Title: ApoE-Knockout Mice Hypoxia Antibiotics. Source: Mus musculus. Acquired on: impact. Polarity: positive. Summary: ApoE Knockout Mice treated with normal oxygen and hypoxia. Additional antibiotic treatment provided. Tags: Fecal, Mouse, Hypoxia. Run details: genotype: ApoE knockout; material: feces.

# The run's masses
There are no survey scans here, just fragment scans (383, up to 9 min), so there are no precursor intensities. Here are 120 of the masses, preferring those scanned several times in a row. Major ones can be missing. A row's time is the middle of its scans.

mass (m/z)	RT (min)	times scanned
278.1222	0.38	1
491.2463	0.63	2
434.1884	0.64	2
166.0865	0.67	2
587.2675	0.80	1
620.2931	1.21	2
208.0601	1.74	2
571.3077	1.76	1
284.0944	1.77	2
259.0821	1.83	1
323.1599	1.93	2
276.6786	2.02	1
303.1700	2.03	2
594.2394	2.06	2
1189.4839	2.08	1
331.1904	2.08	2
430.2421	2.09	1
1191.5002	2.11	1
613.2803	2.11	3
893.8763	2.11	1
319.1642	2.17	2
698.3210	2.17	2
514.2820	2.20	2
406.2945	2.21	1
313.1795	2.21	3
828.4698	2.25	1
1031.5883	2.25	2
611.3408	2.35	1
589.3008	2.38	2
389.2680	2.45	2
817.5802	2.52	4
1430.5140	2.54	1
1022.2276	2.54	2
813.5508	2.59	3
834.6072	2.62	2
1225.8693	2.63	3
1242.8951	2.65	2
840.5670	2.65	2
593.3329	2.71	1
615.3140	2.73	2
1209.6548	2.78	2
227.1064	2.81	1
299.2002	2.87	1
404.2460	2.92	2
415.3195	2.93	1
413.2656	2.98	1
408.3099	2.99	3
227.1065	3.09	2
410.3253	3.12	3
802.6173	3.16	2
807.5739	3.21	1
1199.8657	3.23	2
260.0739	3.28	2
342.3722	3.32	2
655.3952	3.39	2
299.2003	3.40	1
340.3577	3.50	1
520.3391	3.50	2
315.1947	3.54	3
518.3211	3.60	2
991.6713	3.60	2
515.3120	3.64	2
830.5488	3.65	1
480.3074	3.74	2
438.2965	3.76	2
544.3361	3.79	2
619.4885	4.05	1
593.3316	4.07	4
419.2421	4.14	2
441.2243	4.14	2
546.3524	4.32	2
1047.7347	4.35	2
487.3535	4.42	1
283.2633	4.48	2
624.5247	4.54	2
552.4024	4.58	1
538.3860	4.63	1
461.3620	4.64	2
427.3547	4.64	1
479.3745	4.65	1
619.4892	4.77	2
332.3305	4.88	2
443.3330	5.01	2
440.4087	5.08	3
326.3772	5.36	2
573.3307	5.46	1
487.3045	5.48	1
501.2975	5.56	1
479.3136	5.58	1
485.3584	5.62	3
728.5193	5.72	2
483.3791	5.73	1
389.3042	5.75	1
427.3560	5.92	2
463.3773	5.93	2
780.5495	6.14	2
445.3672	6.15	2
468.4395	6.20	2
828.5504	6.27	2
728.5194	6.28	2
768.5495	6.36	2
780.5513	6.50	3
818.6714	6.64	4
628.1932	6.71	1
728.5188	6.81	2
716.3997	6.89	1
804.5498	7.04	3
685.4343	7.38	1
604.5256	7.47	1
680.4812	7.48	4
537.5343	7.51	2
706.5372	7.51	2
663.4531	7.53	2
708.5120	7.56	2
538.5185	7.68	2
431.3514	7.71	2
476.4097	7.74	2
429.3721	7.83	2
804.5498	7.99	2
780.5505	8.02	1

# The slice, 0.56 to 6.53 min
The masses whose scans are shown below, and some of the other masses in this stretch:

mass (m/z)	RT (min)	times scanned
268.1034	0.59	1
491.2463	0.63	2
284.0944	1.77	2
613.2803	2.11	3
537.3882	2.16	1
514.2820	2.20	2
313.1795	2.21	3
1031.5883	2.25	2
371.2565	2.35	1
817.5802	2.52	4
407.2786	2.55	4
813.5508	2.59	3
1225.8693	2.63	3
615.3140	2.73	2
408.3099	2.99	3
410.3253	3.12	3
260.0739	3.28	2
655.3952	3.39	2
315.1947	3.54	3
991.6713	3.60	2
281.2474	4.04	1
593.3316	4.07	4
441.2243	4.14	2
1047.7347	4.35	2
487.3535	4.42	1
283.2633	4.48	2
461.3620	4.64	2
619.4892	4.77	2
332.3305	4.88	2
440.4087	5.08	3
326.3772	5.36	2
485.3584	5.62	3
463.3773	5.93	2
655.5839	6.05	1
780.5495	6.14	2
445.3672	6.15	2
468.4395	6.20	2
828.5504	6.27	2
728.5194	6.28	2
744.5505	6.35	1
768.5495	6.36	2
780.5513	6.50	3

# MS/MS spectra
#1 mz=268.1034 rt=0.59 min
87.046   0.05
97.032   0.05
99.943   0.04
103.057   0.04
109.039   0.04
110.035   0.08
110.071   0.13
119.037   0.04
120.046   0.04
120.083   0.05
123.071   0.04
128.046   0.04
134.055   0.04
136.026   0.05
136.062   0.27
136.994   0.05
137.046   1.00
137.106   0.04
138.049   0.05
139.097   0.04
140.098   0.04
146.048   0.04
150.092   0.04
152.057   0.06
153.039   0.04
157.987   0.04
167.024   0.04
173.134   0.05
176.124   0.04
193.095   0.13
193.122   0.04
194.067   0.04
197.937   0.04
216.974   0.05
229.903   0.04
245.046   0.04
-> C10H14N5O4+; most likely C10H13N5O4 as [M+H]+. No structure assigned.
Peak formulas, by exact mass:
109.039 C5H5N2O+ (loss of C5H9N3O3)
110.035 C4H4N3O+ (loss of C6H10N2O3)
110.071 C5H8N3+ (loss of C5H6N2O4)
128.046 C4H6N3O2+ (loss of C6H8N2O2)
136.062 C5H6N5+ (loss of C5H8O4)
137.046 C5H5N4O+ (loss of C5H9NO3)
139.097 C6H11N4+ (loss of C4H3NO4)
152.057 C5H6N5O+ (loss of C5H8O3)
193.095 C8H11N5O+•
194.067 C7H8N5O2+ (loss of C3H6O2)

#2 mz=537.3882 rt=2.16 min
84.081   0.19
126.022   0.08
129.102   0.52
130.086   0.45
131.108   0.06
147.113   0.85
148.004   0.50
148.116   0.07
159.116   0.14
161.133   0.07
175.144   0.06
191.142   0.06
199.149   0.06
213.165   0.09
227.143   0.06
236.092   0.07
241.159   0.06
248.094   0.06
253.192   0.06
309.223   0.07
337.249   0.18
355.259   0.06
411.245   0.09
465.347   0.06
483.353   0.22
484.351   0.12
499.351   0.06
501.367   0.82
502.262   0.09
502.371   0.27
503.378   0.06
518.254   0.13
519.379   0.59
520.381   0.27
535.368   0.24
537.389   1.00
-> C30H53N2O6+; most likely C30H52N2O6 as [M+H]+. No structure assigned. Likely class: Steroids and steroid derivatives.
Peak formulas, by exact mass:
84.081 C5H10N+
129.102 C6H13N2O+
130.086 C6H12NO2+
147.113 C6H15N2O2+
159.116 C12H15+
161.133 C12H17+
175.144 C8H19N2O2+
199.149 C15H19+
227.143 C16H19O+
236.092 C12H14NO4+
241.159 C17H21O+
337.249 C19H33N2O3+
355.259 C19H35N2O4+ (loss of C11H18O2)
465.347 C30H45N2O2+
483.353 C27H49NO6+•
484.351 C26H48N2O6+•
501.367 C30H49N2O4+ (loss of 2 H2O)
519.379 C30H51N2O5+ (loss of H2O)
537.389 C30H53N2O6+ (precursor)

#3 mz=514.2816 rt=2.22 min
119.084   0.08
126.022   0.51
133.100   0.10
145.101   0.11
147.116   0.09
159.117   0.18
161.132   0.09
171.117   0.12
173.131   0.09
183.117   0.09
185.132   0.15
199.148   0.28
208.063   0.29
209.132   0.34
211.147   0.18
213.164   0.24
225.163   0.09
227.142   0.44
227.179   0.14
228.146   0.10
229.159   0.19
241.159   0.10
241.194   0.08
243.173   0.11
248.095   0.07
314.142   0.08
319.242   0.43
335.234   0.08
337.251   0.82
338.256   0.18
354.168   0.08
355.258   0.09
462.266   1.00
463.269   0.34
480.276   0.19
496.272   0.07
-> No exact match. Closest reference: Taurocholic acid, CC(CCC(=O)NCCS(=O)(=O)O)C1CCC2C3C(O)CC4CC(O)CCC4(C)C3CC(O)C12C ([M+H-H2O]+ 498.2884), shifted by +15.9949 (+O). That gives C26H44NO7S+. Likely change: an extra oxygen (hydroxylated or oxidized form). The formula is firmer than the structure.
Peak formulas, by exact mass:
126.022 C2H8NO3S+
133.100 C10H13+
145.101 C11H13+
147.116 C11H15+
159.117 C12H15+
161.132 C12H17+
171.117 C13H15+
183.117 C14H15+
185.132 C14H17+
199.148 C15H19+
208.063 C7H14NO4S+
209.132 C16H17+
211.147 C16H19+
213.164 C16H21+
225.163 C17H21+
227.142 C16H19O+
227.179 C17H23+
229.159 C16H21O+
241.194 C18H25+
248.095 C10H18NO4S+
319.242 C24H31+
337.251 C24H33O+

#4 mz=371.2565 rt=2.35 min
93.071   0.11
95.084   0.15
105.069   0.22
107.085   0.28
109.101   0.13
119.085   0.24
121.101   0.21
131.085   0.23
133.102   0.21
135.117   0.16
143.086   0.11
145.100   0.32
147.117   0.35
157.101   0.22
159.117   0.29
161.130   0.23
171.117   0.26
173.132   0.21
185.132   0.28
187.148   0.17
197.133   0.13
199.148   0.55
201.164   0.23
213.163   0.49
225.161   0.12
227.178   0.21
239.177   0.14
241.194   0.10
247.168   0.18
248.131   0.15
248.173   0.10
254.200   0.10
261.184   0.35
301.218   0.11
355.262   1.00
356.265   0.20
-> Level 3: related to the [M+H-2H2O]+ ion of Cygnocholic acid, CC(CCC(=O)O)C1CC(O)C2C3C(O)CC4CC(O)CCC4(C)C3CCC12C, with -H2 (-2.0157 Da). Ion formula C24H35O3+. The link is tentative.
Peak formulas, by exact mass:
93.071 C7H9+
105.069 C8H9+
107.085 C8H11+
109.101 C8H13+
119.085 C9H11+
121.101 C9H13+
131.085 C10H11+
133.102 C10H13+
135.117 C10H15+
143.086 C11H11+
145.100 C11H13+
147.117 C11H15+
157.101 C12H13+
159.117 C12H15+
171.117 C13H15+
173.132 C13H17+ (loss of C11H18O3)
185.132 C14H17+ (loss of C10H18O3)
187.148 C14H19+ (loss of C10H16O3)
197.133 C15H17+ (loss of C9H18O3)
199.148 C15H19+ (loss of C9H16O3)
201.164 C15H21+ (loss of C9H14O3)
213.163 C16H21+ (loss of C8H14O3)
241.194 C18H25+ (loss of C6H10O3)
247.168 C16H23O2+ (loss of C8H12O)
261.184 C17H25O2+ (loss of C7H10O)

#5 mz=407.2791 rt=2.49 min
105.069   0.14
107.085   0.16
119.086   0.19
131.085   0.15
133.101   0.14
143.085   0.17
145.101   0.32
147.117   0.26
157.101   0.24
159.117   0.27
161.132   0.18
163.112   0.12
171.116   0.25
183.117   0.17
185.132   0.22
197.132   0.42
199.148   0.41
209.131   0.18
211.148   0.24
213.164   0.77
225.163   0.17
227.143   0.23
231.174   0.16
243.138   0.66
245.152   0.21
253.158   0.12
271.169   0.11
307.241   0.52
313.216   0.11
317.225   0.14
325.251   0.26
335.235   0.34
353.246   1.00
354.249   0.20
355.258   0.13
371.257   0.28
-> C24H38O5, seen as [M+H]+. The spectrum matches 3-alpha-7-beta-12-keto, CC(CCC(=O)O)C1CCC2C3C(O)CC4CC(O)CCC4(C)C3CC(=O)C12C (MSI level 2). A positional isomer or stereoisomer could give the same spectrum.
Peak formulas, by exact mass:
105.069 C8H9+
107.085 C8H11+
119.086 C9H11+
131.085 C10H11+
133.101 C10H13+
143.085 C11H11+
145.101 C11H13+
147.117 C11H15+
157.101 C12H13+
159.117 C12H15+
161.132 C12H17+
171.116 C13H15+
183.117 C14H15+
185.132 C14H17+
197.132 C15H17+
199.148 C15H19+
211.148 C16H19+
213.164 C16H21+ (loss of C8H18O5)
231.174 C16H23O+ (loss of C8H16O4)
245.152 C16H21O2+ (loss of C8H18O3)
307.241 C23H31+
317.225 C24H29+
335.235 C24H31O+
353.246 C24H33O2+ (loss of 3 H2O)
371.257 C24H35O3+ (loss of 2 H2O)

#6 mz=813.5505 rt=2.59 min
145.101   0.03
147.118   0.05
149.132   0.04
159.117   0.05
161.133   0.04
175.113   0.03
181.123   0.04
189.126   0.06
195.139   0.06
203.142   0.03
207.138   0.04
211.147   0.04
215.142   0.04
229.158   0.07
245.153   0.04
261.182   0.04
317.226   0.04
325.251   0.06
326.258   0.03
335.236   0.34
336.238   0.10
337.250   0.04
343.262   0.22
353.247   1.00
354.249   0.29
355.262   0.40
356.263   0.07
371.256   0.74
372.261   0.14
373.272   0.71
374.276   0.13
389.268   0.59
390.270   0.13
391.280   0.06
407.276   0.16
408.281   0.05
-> Elutes with scan 5, and together they fit one molecule, C24H38O5, as [M+H]+ there and [2M+H]+ here. The ion is then C48H77O10+.
Peak formulas, by exact mass:
149.132 C11H17+
159.117 C12H15+
189.126 C13H17O+
207.138 C13H19O2+
229.158 C16H21O+
317.226 C24H29+
325.251 C23H33O+
335.236 C24H31O+
343.262 C23H35O2+
353.247 C24H33O2+
355.262 C24H35O2+
371.256 C24H35O3+
373.272 C24H37O3+
389.268 C24H37O4+

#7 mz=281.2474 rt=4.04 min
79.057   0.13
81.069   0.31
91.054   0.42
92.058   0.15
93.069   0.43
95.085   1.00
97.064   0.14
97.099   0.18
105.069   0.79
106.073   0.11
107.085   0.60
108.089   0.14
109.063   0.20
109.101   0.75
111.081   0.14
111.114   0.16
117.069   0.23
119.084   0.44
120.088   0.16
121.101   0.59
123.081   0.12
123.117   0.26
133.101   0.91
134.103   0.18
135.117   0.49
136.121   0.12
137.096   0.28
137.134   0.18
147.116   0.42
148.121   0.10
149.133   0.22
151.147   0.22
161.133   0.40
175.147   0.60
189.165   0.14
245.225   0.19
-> Composition C18H33O2+; not identified further.
Peak formulas, by exact mass:
81.069 C6H9+
91.054 C7H7+
93.069 C7H9+ (loss of C11H24O2)
95.085 C7H11+ (loss of C11H22O2)
97.064 C6H9O+ (loss of C12H24O)
105.069 C8H9+
107.085 C8H11+ (loss of C10H22O2)
109.101 C8H13+ (loss of C10H20O2)
117.069 C9H9+
121.101 C9H13+ (loss of C9H20O2)
123.081 C8H11O+ (loss of C10H22O)
123.117 C9H15+ (loss of C9H18O2)
133.101 C10H13+
135.117 C10H15+ (loss of C8H18O2)
137.096 C9H13O+ (loss of C9H20O)
147.116 C11H15+
151.147 C11H19+ (loss of C7H14O2)

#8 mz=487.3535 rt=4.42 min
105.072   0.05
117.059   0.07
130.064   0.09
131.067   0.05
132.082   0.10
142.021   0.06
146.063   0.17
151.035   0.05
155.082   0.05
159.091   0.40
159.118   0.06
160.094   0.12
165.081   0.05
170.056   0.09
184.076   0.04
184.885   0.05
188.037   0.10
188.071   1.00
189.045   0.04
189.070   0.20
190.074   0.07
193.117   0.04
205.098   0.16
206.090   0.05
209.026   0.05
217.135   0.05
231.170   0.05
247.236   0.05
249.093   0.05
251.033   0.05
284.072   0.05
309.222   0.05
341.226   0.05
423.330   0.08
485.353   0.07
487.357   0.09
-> C29H47N2O4+; most likely C29H46N2O4 as [M+H]+. No structure assigned.
Peak formulas, by exact mass:
130.064 C9H8N+
132.082 C9H10N+
159.091 C10H11N2+
184.076 C12H10NO+
188.071 C11H10NO2+
189.070 C15H9+
193.117 C7H17N2O4+
231.170 C11H23N2O3+
341.226 C26H29+
487.357 C29H47N2O4+ (precursor)
Candidates for C29H46N2O4 [M+H]+, with the chance of each:
CCCCCCC(O)CCCCCCCCCCC(=O)NC(Cc1c[nH]c2ccccc12)C(=O)O (in silico) (9%)
CCCCCCCCCC(O)CCCCCCCC(=O)NC(Cc1c[nH]c2ccccc12)C(=O)O (in silico) (6%)
CCCCCCCC(O)CCCCCCCCCC(=O)NC(Cc1c[nH]c2ccccc12)C(=O)O (in silico) (5%)
none of these (80%)

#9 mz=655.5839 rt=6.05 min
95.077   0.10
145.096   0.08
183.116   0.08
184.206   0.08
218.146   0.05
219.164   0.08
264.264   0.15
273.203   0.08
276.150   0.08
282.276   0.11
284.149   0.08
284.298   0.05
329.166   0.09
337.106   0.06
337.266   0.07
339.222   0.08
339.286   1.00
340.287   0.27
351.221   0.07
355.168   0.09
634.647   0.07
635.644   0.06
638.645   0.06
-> Tentative composition C38H80NaO6+. A better scan would help confirm this.
Peak formulas, by exact mass:
339.286 C19H40NaO3+

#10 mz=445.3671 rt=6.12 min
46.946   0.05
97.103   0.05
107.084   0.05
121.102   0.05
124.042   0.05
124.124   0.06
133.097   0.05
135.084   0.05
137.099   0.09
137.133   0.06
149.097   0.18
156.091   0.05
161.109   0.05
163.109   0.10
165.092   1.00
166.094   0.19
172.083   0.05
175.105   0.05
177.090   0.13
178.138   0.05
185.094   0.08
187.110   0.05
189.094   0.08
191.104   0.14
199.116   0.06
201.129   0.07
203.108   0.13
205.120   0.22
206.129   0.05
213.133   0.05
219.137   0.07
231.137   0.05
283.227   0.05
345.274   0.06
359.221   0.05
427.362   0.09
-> Composition C29H49O3+; not identified further. A better scan would help confirm this.

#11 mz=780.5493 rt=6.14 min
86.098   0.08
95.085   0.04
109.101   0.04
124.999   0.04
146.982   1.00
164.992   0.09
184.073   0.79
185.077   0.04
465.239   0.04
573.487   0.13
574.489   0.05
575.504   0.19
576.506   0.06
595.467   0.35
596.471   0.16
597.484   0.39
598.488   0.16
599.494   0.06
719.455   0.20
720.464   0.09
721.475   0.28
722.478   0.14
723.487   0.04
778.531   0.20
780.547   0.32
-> Tentatively the lipid PC 34:2 (C42H80NO8P, [M+Na]+).
Peak formulas, by exact mass:
146.982 C2H5NaO4P+
164.992 C2H7NaO5P+
573.487 C37H65O4+
575.504 C37H67O4+
721.475 C39H71NaO8P+ (loss of C3H9N)
780.547 C42H80NNaO8P+ (precursor)

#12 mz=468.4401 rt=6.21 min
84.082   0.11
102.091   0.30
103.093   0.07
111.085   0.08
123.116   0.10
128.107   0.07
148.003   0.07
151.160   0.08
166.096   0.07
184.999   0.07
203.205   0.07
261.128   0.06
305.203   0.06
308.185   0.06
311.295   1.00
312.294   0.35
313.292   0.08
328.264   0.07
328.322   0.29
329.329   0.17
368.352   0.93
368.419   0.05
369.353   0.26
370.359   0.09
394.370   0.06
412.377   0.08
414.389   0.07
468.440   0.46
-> [M+H]+ of C29H57NO3; a weak lead is CCCCCCCCCCCCCCCCCC(=O)OCCN1C(C)(C)CC(O)CC1(C)C or something close to it.
Peak formulas, by exact mass:
102.091 C5H12NO+
123.116 C9H15+
128.107 C7H14NO+
311.295 C20H39O2+ (loss of C9H19NO)
368.352 C23H46NO2+ (loss of C6H12O)
412.377 C25H50NO3+ (loss of C4H8)
468.440 C29H58NO3+ (precursor)
Candidates for C29H57NO3 [M+H]+, with the chance of each:
CCCCCCCCCCCCCCCCCC(=O)OCCN1C(C)(C)CC(O)CC1(C)C (36%)
none of these (64%)

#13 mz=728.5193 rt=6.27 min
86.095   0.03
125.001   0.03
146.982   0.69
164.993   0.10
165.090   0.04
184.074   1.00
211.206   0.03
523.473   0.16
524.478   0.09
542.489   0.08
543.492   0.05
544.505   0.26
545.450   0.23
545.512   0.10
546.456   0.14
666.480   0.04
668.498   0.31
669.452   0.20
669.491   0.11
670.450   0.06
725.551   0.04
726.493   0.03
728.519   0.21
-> Tentative composition C38H76NNaO8P+. Likely class: Glycerophospholipids.
Peak formulas, by exact mass:
146.982 C2H5NaO4P+
165.090 C10H13O2+
523.473 C33H63O4+
542.489 C34H65NNaO2+ (loss of C4H11O6P)
544.505 C34H67NNaO2+ (loss of C4H9O6P)
545.512 C33H69O5+ (loss of C5H7NNaO3P)
666.480 C36H70NNaO6P+ (loss of C2H6O2)
668.498 C36H72NNaO6P+ (loss of C2H4O2)
728.519 C38H76NNaO8P+ (precursor)

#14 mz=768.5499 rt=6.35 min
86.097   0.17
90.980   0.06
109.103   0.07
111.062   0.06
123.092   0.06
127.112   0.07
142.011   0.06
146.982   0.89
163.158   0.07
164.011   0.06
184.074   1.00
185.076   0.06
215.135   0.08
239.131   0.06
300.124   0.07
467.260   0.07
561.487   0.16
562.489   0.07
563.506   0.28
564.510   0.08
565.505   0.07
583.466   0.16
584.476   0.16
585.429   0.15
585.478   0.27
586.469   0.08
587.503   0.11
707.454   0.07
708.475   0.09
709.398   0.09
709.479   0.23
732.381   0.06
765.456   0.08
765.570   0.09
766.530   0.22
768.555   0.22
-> Tentative composition C41H80NNaO8P+. Likely class: Glycerophospholipids.
Peak formulas, by exact mass:
86.097 C5H12N+
127.112 C8H15O+
142.011 C3H5NNaO4+
146.982 C2H5NaO4P+
561.487 C36H65O4+
563.506 C39H65NO+•
584.476 C32H68NNaO4P+ (loss of C9H12O4)
585.429 C33H62O6P+ (loss of C8H18NNaO2)
587.503 C38H67O4+
709.479 C38H71NaO8P+ (loss of C3H9N)
768.555 C41H80NNaO8P+ (precursor)

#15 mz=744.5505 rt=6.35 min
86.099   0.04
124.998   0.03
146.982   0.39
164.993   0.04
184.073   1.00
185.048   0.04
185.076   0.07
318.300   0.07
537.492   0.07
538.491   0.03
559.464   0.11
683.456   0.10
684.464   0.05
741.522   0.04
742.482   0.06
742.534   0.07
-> C41H79NO8P+; most likely C41H78NO8P as [M+H]+. No structure assigned.
Peak formulas, by exact mass:
184.073 C5H15NO4P+
318.300 C18H40NO3+

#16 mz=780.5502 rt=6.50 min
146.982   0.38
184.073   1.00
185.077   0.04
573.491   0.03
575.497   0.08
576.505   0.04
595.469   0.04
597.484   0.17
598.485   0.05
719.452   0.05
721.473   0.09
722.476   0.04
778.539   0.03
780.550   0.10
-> Tentative composition C42H80NNaO8P+. Likely class: Glycerophospholipids.
Peak formulas, by exact mass:
146.982 C2H5NaO4P+
780.550 C42H80NNaO8P+ (precursor)

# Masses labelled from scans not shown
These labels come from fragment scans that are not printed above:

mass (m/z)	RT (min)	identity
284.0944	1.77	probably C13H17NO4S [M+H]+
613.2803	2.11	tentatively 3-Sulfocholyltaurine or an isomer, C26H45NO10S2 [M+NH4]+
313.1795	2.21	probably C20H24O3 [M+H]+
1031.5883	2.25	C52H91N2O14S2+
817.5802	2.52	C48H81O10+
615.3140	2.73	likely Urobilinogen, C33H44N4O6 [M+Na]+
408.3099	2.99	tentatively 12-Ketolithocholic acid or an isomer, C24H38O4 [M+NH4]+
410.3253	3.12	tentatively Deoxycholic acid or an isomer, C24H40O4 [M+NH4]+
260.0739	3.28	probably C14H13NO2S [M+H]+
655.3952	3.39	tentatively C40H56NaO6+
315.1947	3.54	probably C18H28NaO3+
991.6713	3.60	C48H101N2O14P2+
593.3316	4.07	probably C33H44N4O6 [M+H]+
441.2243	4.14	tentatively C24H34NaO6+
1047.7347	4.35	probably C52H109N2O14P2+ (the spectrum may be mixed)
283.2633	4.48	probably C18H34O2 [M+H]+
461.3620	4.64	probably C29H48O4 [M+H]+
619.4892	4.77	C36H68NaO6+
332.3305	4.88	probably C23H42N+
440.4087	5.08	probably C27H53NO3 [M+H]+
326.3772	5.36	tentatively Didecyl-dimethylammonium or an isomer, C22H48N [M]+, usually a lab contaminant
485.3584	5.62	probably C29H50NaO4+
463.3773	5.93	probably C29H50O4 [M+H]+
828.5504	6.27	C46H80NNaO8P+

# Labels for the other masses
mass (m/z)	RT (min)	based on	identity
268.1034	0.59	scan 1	probably C10H13N5O4 [M+H]+
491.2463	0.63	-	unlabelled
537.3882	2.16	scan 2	probably C30H52N2O6 [M+H]+
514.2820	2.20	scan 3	C26H44NO7S+
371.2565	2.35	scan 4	C24H35O3+
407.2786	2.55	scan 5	putatively 3-alpha-7-beta-12-keto, C24H38O5 [M+H]+
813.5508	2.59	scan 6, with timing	probably [2M+H]+ of the molecule that gives 407.2786 (putatively 3-alpha-7-beta-12-keto)
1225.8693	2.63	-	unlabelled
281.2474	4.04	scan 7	C18H33O2+
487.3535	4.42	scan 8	probably C29H46N2O4 [M+H]+
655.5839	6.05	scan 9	tentatively C38H80NaO6+
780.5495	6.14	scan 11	tentatively PC 34:2, C42H80NO8P [M+Na]+
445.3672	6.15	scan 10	probably C29H49O3+
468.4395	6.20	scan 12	tentatively CCCCCCCCCCCCCCCCCC(=O)OCCN1C(C)(C)CC(O)CC1(C)C or an isomer, C29H57NO3 [M+H]+, usually a lab contaminant
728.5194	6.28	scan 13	tentatively C38H76NNaO8P+
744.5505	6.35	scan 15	probably C41H78NO8P [M+H]+
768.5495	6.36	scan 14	tentatively C41H80NNaO8P+
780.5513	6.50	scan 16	tentatively C42H80NNaO8P+

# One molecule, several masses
- At 2.55 min, 2 masses probably come from one molecule, putatively 3-alpha-7-beta-12-keto (C24H38O5): 407.2786 [M+H]+ and 813.5508 [2M+H]+.